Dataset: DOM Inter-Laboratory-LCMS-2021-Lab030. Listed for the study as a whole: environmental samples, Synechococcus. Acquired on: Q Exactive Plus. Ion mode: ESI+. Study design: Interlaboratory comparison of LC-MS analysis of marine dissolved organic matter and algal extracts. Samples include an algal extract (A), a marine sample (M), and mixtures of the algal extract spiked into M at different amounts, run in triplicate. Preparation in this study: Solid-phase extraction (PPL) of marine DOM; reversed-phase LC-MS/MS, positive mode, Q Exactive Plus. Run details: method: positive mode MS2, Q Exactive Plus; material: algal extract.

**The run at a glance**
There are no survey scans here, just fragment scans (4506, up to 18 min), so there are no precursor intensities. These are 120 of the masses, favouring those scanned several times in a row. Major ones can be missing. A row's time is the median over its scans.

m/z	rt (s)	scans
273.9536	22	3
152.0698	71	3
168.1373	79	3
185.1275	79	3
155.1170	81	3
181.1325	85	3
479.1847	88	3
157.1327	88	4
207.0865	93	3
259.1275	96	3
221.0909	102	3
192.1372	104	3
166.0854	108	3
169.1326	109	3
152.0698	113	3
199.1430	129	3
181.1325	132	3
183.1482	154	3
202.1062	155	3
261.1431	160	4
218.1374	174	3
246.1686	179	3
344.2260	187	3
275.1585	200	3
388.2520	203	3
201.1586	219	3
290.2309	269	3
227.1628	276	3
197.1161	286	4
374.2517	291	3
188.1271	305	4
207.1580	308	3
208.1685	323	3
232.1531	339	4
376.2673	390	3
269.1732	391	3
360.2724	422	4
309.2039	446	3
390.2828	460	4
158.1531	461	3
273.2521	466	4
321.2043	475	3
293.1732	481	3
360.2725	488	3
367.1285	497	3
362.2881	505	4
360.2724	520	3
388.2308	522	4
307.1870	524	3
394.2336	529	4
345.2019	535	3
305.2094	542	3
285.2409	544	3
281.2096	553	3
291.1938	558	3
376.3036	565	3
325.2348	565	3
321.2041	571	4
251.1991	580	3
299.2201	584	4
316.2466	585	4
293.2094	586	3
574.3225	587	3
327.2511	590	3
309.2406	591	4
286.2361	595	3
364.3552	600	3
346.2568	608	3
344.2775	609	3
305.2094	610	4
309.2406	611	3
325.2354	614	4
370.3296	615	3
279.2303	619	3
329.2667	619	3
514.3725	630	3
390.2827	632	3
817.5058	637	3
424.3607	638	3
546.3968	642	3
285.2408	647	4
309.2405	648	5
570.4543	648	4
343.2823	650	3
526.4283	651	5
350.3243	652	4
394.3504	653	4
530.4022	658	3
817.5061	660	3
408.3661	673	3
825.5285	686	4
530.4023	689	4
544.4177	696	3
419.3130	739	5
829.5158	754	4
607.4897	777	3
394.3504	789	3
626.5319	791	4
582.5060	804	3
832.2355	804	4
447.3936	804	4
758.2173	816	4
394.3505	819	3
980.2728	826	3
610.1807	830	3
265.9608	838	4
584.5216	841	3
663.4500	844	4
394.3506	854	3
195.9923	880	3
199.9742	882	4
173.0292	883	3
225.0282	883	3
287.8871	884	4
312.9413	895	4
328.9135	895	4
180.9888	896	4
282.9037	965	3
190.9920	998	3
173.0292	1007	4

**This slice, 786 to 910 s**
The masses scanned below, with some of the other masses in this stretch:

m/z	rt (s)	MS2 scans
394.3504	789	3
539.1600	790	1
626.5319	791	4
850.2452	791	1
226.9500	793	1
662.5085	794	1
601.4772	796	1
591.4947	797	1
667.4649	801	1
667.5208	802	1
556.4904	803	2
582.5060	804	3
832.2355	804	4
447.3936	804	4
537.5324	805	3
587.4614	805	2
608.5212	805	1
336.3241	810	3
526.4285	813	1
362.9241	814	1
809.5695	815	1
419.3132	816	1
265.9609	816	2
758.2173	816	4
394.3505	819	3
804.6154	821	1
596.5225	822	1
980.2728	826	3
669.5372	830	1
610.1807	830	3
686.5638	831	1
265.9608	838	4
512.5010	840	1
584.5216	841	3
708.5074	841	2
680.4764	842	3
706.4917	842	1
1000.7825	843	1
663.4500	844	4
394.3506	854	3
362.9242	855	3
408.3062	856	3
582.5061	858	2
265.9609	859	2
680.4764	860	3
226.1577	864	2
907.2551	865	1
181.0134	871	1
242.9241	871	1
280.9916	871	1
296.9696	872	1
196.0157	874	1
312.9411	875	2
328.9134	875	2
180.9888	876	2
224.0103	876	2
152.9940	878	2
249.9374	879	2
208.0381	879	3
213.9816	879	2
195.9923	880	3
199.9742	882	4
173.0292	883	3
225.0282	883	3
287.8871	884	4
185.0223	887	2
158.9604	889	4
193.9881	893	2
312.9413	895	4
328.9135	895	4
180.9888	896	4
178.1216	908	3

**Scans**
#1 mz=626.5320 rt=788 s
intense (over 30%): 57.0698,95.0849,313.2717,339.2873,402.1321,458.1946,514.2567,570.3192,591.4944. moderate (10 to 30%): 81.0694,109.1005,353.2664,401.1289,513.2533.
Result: Ion formula C37H72NO6+; adduct and structure open. Estimated probability 1.00.
Assigned peaks: m/z 57.0698 C4H9+; m/z 81.0694 C6H9+; m/z 95.0849 C7H11+; m/z 109.1005 C8H13+; m/z 313.2717 C19H37O3+; m/z 339.2873 C21H39O3+; m/z 353.2664 C21H37O4+; m/z 591.4944 C37H67O5+ (H2O + NH3 lost)

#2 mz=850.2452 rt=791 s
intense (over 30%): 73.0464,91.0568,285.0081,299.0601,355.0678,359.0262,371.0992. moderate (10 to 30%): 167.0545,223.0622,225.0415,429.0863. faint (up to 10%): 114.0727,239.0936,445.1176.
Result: Reads as siloxane background ion. Estimated probability 0.95.

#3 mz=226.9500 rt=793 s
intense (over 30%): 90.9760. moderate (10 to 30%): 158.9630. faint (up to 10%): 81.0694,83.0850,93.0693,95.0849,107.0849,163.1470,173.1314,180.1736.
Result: Reads as salt cluster ion. Estimated probability 0.97.

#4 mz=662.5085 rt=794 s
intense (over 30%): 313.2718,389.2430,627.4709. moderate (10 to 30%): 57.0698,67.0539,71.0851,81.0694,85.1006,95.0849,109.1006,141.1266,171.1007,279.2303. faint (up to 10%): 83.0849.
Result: Losses from the precursor: H2O + NH3 to 627.4709. Tentative formulas, best first: C36H73NO7P+, score 0.87. The first would be C36H72NO7P as [M+H]+. Assuming C36H73NO7P+: peaks explained: 627.4709 C36H68O6P+, 389.2430 C20H38O5P+, 313.2718 C19H37O3+, 279.2303 C18H31O2+, 171.1007 C9H15O3+, 141.1266 C9H17O+, 109.1006 C8H13+, 95.0849 C7H11+, 85.1006 C6H13+, 83.0849 C6H11+, 81.0694 C6H9+, 71.0851 C5H11+, 67.0539 C5H7+, 57.0698 C4H9+.

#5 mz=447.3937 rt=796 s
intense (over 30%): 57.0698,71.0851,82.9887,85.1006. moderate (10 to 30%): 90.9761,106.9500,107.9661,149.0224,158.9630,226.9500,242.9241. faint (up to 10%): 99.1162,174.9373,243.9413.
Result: Likely formula C26H55O3P ([M+H]+, ion C26H56O3P+). Estimated probability 0.85.
Assigned peaks: m/z 57.0698 C4H9+; m/z 71.0851 C5H11+; m/z 82.9887 H4O3P+; m/z 85.1006 C6H13+; m/z 99.1162 C7H15+

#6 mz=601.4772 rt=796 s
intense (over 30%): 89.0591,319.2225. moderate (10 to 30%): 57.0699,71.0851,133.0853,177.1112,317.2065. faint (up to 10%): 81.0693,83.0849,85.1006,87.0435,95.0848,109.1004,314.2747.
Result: Fragments with one fitting formula: 133.0853 C6H13O3+, 109.1004 C8H13+, 95.0848 C7H11+, 89.0591 C4H9O2+, 87.0435 C4H7O2+, 85.1006 C6H13+, 83.0849 C6H11+, 81.0693 C6H9+, 71.0851 C5H11+, 57.0699 C4H9+. Possible markers: 133.0853 (polyethylene glycol unit), 89.0591 (polyethylene glycol unit).

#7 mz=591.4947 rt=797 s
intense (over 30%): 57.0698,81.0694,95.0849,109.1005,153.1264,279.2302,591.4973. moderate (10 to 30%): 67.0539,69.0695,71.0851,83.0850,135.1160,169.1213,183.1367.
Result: Best ion formula, uncertain: C37H67O5+. Estimated probability 0.82.
Assigned peaks: m/z 57.0698 C4H9+; m/z 67.0539 C5H7+; m/z 69.0695 C5H9+; m/z 71.0851 C5H11+; m/z 81.0694 C6H9+; m/z 83.0850 C6H11+; m/z 95.0849 C7H11+; m/z 109.1005 C8H13+; m/z 135.1160 C10H15+; m/z 153.1264 C10H17O+; m/z 169.1213 C10H17O2+; m/z 183.1367 C11H19O2+; m/z 279.2302 C18H31O2+; m/z 591.4973 precursor

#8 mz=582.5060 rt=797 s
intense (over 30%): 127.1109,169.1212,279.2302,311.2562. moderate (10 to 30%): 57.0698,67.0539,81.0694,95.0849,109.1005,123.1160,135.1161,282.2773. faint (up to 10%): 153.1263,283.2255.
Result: Best ion formula, uncertain: C35H68NO5+.
Assigned peaks: m/z 57.0698 C4H9+; m/z 67.0539 C5H7+; m/z 81.0694 C6H9+; m/z 95.0849 C7H11+; m/z 109.1005 C8H13+; m/z 123.1160 C9H15+; m/z 127.1109 C8H15O+; m/z 135.1161 C10H15+; m/z 153.1263 C10H17O+; m/z 169.1212 C10H17O2+; m/z 279.2302 C18H31O2+; m/z 282.2773 C18H36NO+; m/z 283.2255 C17H31O3+; m/z 311.2562 C19H35O3+

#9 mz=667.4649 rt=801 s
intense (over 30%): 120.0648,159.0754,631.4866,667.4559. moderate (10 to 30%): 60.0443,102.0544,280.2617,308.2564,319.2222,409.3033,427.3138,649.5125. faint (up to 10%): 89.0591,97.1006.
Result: Fragments with one fitting formula: 159.0754 C6H11N2O3+, 120.0648 C4H10NO3+, 102.0544 C4H8NO2+, 97.1006 C7H13+, 89.0591 C4H9O2+, 60.0443 C2H6NO+.

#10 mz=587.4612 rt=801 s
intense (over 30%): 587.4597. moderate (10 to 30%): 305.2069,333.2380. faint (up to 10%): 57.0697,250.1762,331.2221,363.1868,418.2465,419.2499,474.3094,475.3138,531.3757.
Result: Best ion formula, uncertain: C35H64NaO5+.
Assigned peaks: m/z 305.2069 C17H30NaO3+; m/z 331.2221 C19H32NaO3+; m/z 333.2380 C19H34NaO3+; m/z 587.4597 precursor

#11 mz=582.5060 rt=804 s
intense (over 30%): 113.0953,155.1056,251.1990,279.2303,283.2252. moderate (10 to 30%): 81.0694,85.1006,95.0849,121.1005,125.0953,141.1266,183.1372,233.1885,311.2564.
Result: Best ion formula, uncertain: C35H68NO5+.
Assigned peaks: m/z 81.0694 C6H9+; m/z 85.1006 C6H13+; m/z 95.0849 C7H11+; m/z 113.0953 C7H13O+; m/z 121.1005 C9H13+; m/z 125.0953 C8H13O+; m/z 141.1266 C9H17O+; m/z 155.1056 C9H15O2+; m/z 183.1372 C11H19O2+; m/z 233.1885 C16H25O+; m/z 251.1990 C16H27O2+; m/z 279.2303 C18H31O2+; m/z 283.2252 C17H31O3+; m/z 311.2564 C19H35O3+

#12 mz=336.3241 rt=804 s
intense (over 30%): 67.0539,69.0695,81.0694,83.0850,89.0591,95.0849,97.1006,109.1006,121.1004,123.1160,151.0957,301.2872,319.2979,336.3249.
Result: A weak lead: FA 22:2 amide, C22H41NO, [M+H]+. Estimated probability 0.61.
Assigned peaks: m/z 67.0539 C5H7+; m/z 69.0695 C5H9+; m/z 81.0694 C6H9+; m/z 83.0850 C6H11+; m/z 95.0849 C7H11+; m/z 97.1006 C7H13+; m/z 109.1006 C8H13+; m/z 121.1004 C9H13+; m/z 123.1160 C9H15+; m/z 301.2872 C22H37+ (H2O + NH3 lost); m/z 319.2979 C22H39O+ (NH3 lost); m/z 336.3249 precursor

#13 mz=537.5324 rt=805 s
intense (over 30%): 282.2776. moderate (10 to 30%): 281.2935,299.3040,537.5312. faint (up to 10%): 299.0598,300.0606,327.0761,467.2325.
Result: Likely N-[2-(hexadecanoylamino)ethyl]hexadecanamide, CCCCCCCCCCCCCCCC(=O)NCCNC(=O)CCCCCCCCCCCCCCC or a close isomer (C34H68N2O2, [M+H]+). Estimated probability 0.73. Class: Fatty Acyls.
Assigned peaks: m/z 281.2935 C18H37N2+; m/z 282.2776 C18H36NO+; m/z 299.3040 C18H39N2O+; m/z 537.5312 precursor

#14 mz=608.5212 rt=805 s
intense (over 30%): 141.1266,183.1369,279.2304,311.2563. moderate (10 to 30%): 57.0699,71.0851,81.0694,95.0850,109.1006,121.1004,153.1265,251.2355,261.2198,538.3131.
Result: Likely formula C37H66O5 ([M+NH4]+, ion C37H70NO5+). Estimated probability 0.77.
Assigned peaks: m/z 57.0699 C4H9+; m/z 71.0851 C5H11+; m/z 81.0694 C6H9+; m/z 95.0850 C7H11+; m/z 109.1006 C8H13+; m/z 121.1004 C9H13+; m/z 141.1266 C9H17O+; m/z 153.1265 C10H17O+; m/z 183.1369 C11H19O2+; m/z 251.2355 C17H31O+; m/z 261.2198 C18H29O+; m/z 279.2304 C18H31O2+; m/z 311.2563 C19H35O3+

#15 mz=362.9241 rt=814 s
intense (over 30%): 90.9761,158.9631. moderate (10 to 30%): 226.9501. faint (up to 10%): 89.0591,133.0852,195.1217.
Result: Reads as salt cluster ion. Estimated probability 0.94.

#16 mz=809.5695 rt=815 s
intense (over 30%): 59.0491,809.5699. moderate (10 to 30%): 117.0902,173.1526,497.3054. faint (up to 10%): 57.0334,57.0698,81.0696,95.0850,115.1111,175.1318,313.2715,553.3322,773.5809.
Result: Fragments with one fitting formula: 173.1526 C10H21O2+, 117.0902 C6H13O2+, 115.1111 C7H15O+, 81.0696 C6H9+, 59.0491 C3H7O+, 57.0698 C4H9+, 57.0334 C3H5O+.

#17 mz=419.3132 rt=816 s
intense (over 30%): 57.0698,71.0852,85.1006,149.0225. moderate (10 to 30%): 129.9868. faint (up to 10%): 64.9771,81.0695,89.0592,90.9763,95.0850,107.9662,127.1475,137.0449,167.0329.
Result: Tentative formulas, best first: C26H43O4+, score 0.88. Assuming C26H43O4+: assigned product ions: 149.0225 C8H5O3+, 85.1006 C6H13+, 71.0852 C5H11+, 57.0698 C4H9+. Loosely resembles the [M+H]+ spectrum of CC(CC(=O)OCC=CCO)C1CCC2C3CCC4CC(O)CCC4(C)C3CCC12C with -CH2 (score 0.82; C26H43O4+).

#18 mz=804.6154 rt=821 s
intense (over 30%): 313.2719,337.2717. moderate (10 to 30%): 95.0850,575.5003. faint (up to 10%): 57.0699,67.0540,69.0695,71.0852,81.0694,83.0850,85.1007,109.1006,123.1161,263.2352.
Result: Fragments with one fitting formula: 109.1006 C8H13+, 95.0850 C7H11+, 85.1007 C6H13+, 83.0850 C6H11+, 81.0694 C6H9+, 71.0852 C5H11+, 67.0540 C5H7+, 57.0699 C4H9+.

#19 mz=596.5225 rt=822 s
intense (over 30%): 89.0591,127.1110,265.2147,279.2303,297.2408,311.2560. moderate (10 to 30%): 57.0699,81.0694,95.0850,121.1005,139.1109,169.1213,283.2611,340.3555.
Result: Best ion formula, uncertain: C36H70NO5+. The call may need more than this one scan. Estimated probability 0.54.
Assigned peaks: m/z 57.0699 C4H9+; m/z 81.0694 C6H9+; m/z 95.0850 C7H11+; m/z 121.1005 C9H13+; m/z 127.1110 C8H15O+; m/z 139.1109 C9H15O+; m/z 169.1213 C10H17O2+; m/z 265.2147 C17H29O2+; m/z 279.2303 C18H31O2+; m/z 283.2611 C18H35O2+; m/z 297.2408 C18H33O3+; m/z 311.2560 C19H35O3+; m/z 340.3555 C22H46NO+

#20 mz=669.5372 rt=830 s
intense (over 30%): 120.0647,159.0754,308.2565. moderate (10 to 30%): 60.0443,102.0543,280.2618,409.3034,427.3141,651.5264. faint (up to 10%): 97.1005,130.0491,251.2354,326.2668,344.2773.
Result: Tentatively CC(C)CCCCCCCCCCCC(=O)OC(CCCCCCCCCCCC(C)C)CC(=O)NCC(=O)NC(C(=O)O)C(C)O or a related isomer (C38H72N2O7, [M+H]+). Estimated probability 0.51.
Chance of each structure for C38H72N2O7 [M+H]+: 0.16 CC(C)CCCCCCCCCCCC(=O)OC(CCCCCCCCCCCC(C)C)CC(=O)NCC(=O)NC(C(=O)O)C(C)O; 0.84 not listed
Assigned peaks: m/z 60.0443 C2H6NO+; m/z 97.1005 C7H13+; m/z 102.0543 C4H8NO2+; m/z 120.0647 C4H10NO3+; m/z 130.0491 C5H8NO3+; m/z 159.0754 C6H11N2O3+; m/z 251.2354 C17H31O+; m/z 280.2618 C18H34NO+; m/z 308.2565 C19H34NO2+; m/z 326.2668 C19H36NO3+; m/z 344.2773 C19H38NO4+; m/z 409.3034 C23H41N2O4+; m/z 427.3141 C23H43N2O5+; m/z 651.5264 C38H71N2O6+ (H2O lost)

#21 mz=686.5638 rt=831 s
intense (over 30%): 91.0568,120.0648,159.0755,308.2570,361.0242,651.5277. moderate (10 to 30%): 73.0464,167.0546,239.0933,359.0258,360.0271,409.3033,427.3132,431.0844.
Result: Comes out with scan 20, and together they fit one molecule, C38H72N2O7, as [M+H]+ there and [M+NH4]+ here. The ion is then C38H76N3O7+.
Chance of each structure for C38H72N2O7 [M+NH4]+: 0.15 CC(C)CCCCCCCCCCCC(=O)OC(CCCCCCCCCCCC(C)C)CC(=O)NCC(=O)NC(C(=O)O)C(C)O; 0.85 not listed
Assigned peaks: m/z 120.0648 C4H10NO3+; m/z 159.0755 C6H11N2O3+; m/z 167.0546 C5H11O6+; m/z 239.0933 C15H13NO2+•; m/z 308.2570 C19H34NO2+; m/z 427.3132 C23H43N2O5+; m/z 651.5277 C38H71N2O6+ (H2O + NH3 lost)

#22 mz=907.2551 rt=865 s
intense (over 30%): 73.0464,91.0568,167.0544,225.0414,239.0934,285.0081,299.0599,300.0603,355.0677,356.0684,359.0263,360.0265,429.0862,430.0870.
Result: Reads as siloxane background ion. Estimated probability 0.95.

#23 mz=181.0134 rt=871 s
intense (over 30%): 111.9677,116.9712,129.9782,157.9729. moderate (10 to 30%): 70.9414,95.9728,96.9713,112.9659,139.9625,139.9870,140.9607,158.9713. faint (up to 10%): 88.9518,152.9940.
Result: Reads as inorganic or metal-containing ion. Estimated probability 0.80.

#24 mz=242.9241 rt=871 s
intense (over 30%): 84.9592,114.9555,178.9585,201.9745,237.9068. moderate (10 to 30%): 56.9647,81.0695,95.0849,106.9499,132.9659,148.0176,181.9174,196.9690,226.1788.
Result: Reads as inorganic or metal-containing ion. Estimated probability 0.80.

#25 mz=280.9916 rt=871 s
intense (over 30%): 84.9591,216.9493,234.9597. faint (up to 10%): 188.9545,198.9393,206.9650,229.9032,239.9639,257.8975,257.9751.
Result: Reads as inorganic or metal-containing ion. Estimated probability 0.80.

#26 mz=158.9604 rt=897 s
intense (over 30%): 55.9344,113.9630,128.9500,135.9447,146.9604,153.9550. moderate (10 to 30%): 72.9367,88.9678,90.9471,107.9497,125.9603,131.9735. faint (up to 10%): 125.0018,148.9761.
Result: Reads as inorganic or metal-containing ion. Estimated probability 0.80.

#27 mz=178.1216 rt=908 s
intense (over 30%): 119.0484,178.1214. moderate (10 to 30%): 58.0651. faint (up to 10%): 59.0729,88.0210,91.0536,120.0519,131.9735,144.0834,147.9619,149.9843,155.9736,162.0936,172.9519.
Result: Ion formula C11H16NO+; adduct and structure open. A better scan would help confirm this. Estimated probability 0.98.
Chance of each structure for C11H16NO [M]+: 0.20 trimethyl(phenacyl)azanium, C[N+](C)(C)CC(=O)c1ccccc1; 0.16 (3-formylphenyl)methyl-trimethylazanium, C[N+](C)(C)Cc1cccc(C=O)c1; 0.15 (2-formylphenyl)methyl-trimethylazanium, C[N+](C)(C)Cc1ccccc1C=O; 0.03 (4-formylphenyl)methyl-trimethylazanium, C[N+](C)(C)Cc1ccc(C=O)cc1; 0.46 not listed
Assigned peaks: m/z 58.0651 C3H8N+; m/z 91.0536 C7H7+ (C4H9NO lost); m/z 119.0484 C8H7O+ (C3H9N lost); m/z 178.1214 precursor

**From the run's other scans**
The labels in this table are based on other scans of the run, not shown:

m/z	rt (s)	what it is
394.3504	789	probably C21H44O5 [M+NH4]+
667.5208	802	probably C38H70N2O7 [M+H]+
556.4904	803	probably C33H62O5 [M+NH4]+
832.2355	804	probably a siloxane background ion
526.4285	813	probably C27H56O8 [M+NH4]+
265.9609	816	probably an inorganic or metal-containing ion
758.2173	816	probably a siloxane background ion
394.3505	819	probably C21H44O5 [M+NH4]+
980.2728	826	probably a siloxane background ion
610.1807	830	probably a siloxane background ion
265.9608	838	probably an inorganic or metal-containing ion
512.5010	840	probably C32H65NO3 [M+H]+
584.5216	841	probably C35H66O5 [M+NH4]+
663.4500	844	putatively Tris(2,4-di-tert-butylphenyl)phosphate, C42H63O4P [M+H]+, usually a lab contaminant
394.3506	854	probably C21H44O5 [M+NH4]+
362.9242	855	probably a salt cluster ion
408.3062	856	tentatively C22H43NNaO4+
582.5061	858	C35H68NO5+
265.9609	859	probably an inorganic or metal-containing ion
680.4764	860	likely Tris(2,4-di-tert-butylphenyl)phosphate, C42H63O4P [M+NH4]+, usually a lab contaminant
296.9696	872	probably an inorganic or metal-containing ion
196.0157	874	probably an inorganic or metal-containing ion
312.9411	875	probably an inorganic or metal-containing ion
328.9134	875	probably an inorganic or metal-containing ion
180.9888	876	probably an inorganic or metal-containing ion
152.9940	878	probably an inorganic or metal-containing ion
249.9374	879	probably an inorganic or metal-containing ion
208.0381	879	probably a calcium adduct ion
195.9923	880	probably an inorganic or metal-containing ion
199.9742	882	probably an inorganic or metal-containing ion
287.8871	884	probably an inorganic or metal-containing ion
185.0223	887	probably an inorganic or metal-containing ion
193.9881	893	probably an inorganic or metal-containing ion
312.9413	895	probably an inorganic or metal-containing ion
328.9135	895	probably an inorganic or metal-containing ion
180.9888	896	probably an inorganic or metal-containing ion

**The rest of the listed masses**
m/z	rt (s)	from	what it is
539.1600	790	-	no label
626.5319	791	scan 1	C37H72NO6+
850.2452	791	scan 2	probably a siloxane background ion
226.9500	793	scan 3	probably a salt cluster ion
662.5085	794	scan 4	no label
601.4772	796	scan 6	no label
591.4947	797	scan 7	tentatively C37H67O5+
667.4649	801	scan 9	no label
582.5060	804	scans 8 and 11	tentatively C35H68NO5+
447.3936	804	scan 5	probably C26H55O3P [M+H]+
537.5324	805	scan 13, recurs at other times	likely N-[2-(hexadecanoylamino)ethyl]hexadecanamide or an isomer, C34H68N2O2 [M+H]+, usually a lab contaminant (perhaps background, or a peak's tail)
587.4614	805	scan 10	tentatively C35H64NaO5+
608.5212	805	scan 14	probably C37H66O5 [M+NH4]+
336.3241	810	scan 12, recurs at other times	tentatively FA 22:2 amide, C22H41NO [M+H]+, usually a lab contaminant (perhaps background, or a peak's tail)
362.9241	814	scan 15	probably a salt cluster ion
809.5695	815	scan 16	no label
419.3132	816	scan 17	no label
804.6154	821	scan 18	no label
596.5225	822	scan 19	tentatively C36H70NO5+
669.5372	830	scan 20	tentatively CC(C)CCCCCCCCCCCC(=O)OC(CCCCCCCCCCCC(C)C)CC(=O)NCC(=O)NC(C(=O)O)C(C)O or an isomer, C38H72N2O7 [M+H]+
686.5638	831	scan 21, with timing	probably [M+NH4]+ of the molecule that gives 669.5372 (C38H72N2O7)
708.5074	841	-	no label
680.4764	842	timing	probably [M+NH4]+ of the molecule that gives 663.4500 (putatively Tris(2,4-di-tert-butylphenyl)phosphate), usually a lab contaminant
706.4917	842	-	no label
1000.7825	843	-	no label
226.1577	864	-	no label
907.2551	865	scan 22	probably a siloxane background ion
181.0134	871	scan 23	probably an inorganic or metal-containing ion
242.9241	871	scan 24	probably an inorganic or metal-containing ion
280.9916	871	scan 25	probably an inorganic or metal-containing ion
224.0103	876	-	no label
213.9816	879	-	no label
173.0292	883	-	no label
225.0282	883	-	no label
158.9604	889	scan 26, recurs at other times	probably an inorganic or metal-containing ion (perhaps background, or a peak's tail)
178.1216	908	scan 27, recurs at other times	probably C11H16NO+ (perhaps background, or a peak's tail)

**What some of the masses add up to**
- At 830 s, 2 masses probably come from one molecule, tentatively CC(C)CCCCCCCCCCCC(=O)OC(CCCCCCCCCCCC(C)C)CC(=O)NCC(=O)NC(C(=O)O)C(C)O or an isomer (C38H72N2O7): 669.5372 [M+H]+ and 686.5638 [M+NH4]+.
- At 844 s, 2 masses probably come from one molecule, putatively Tris(2,4-di-tert-butylphenyl)phosphate (C42H63O4P), usually a lab contaminant: 663.4500 [M+H]+ and 680.4764 [M+NH4]+.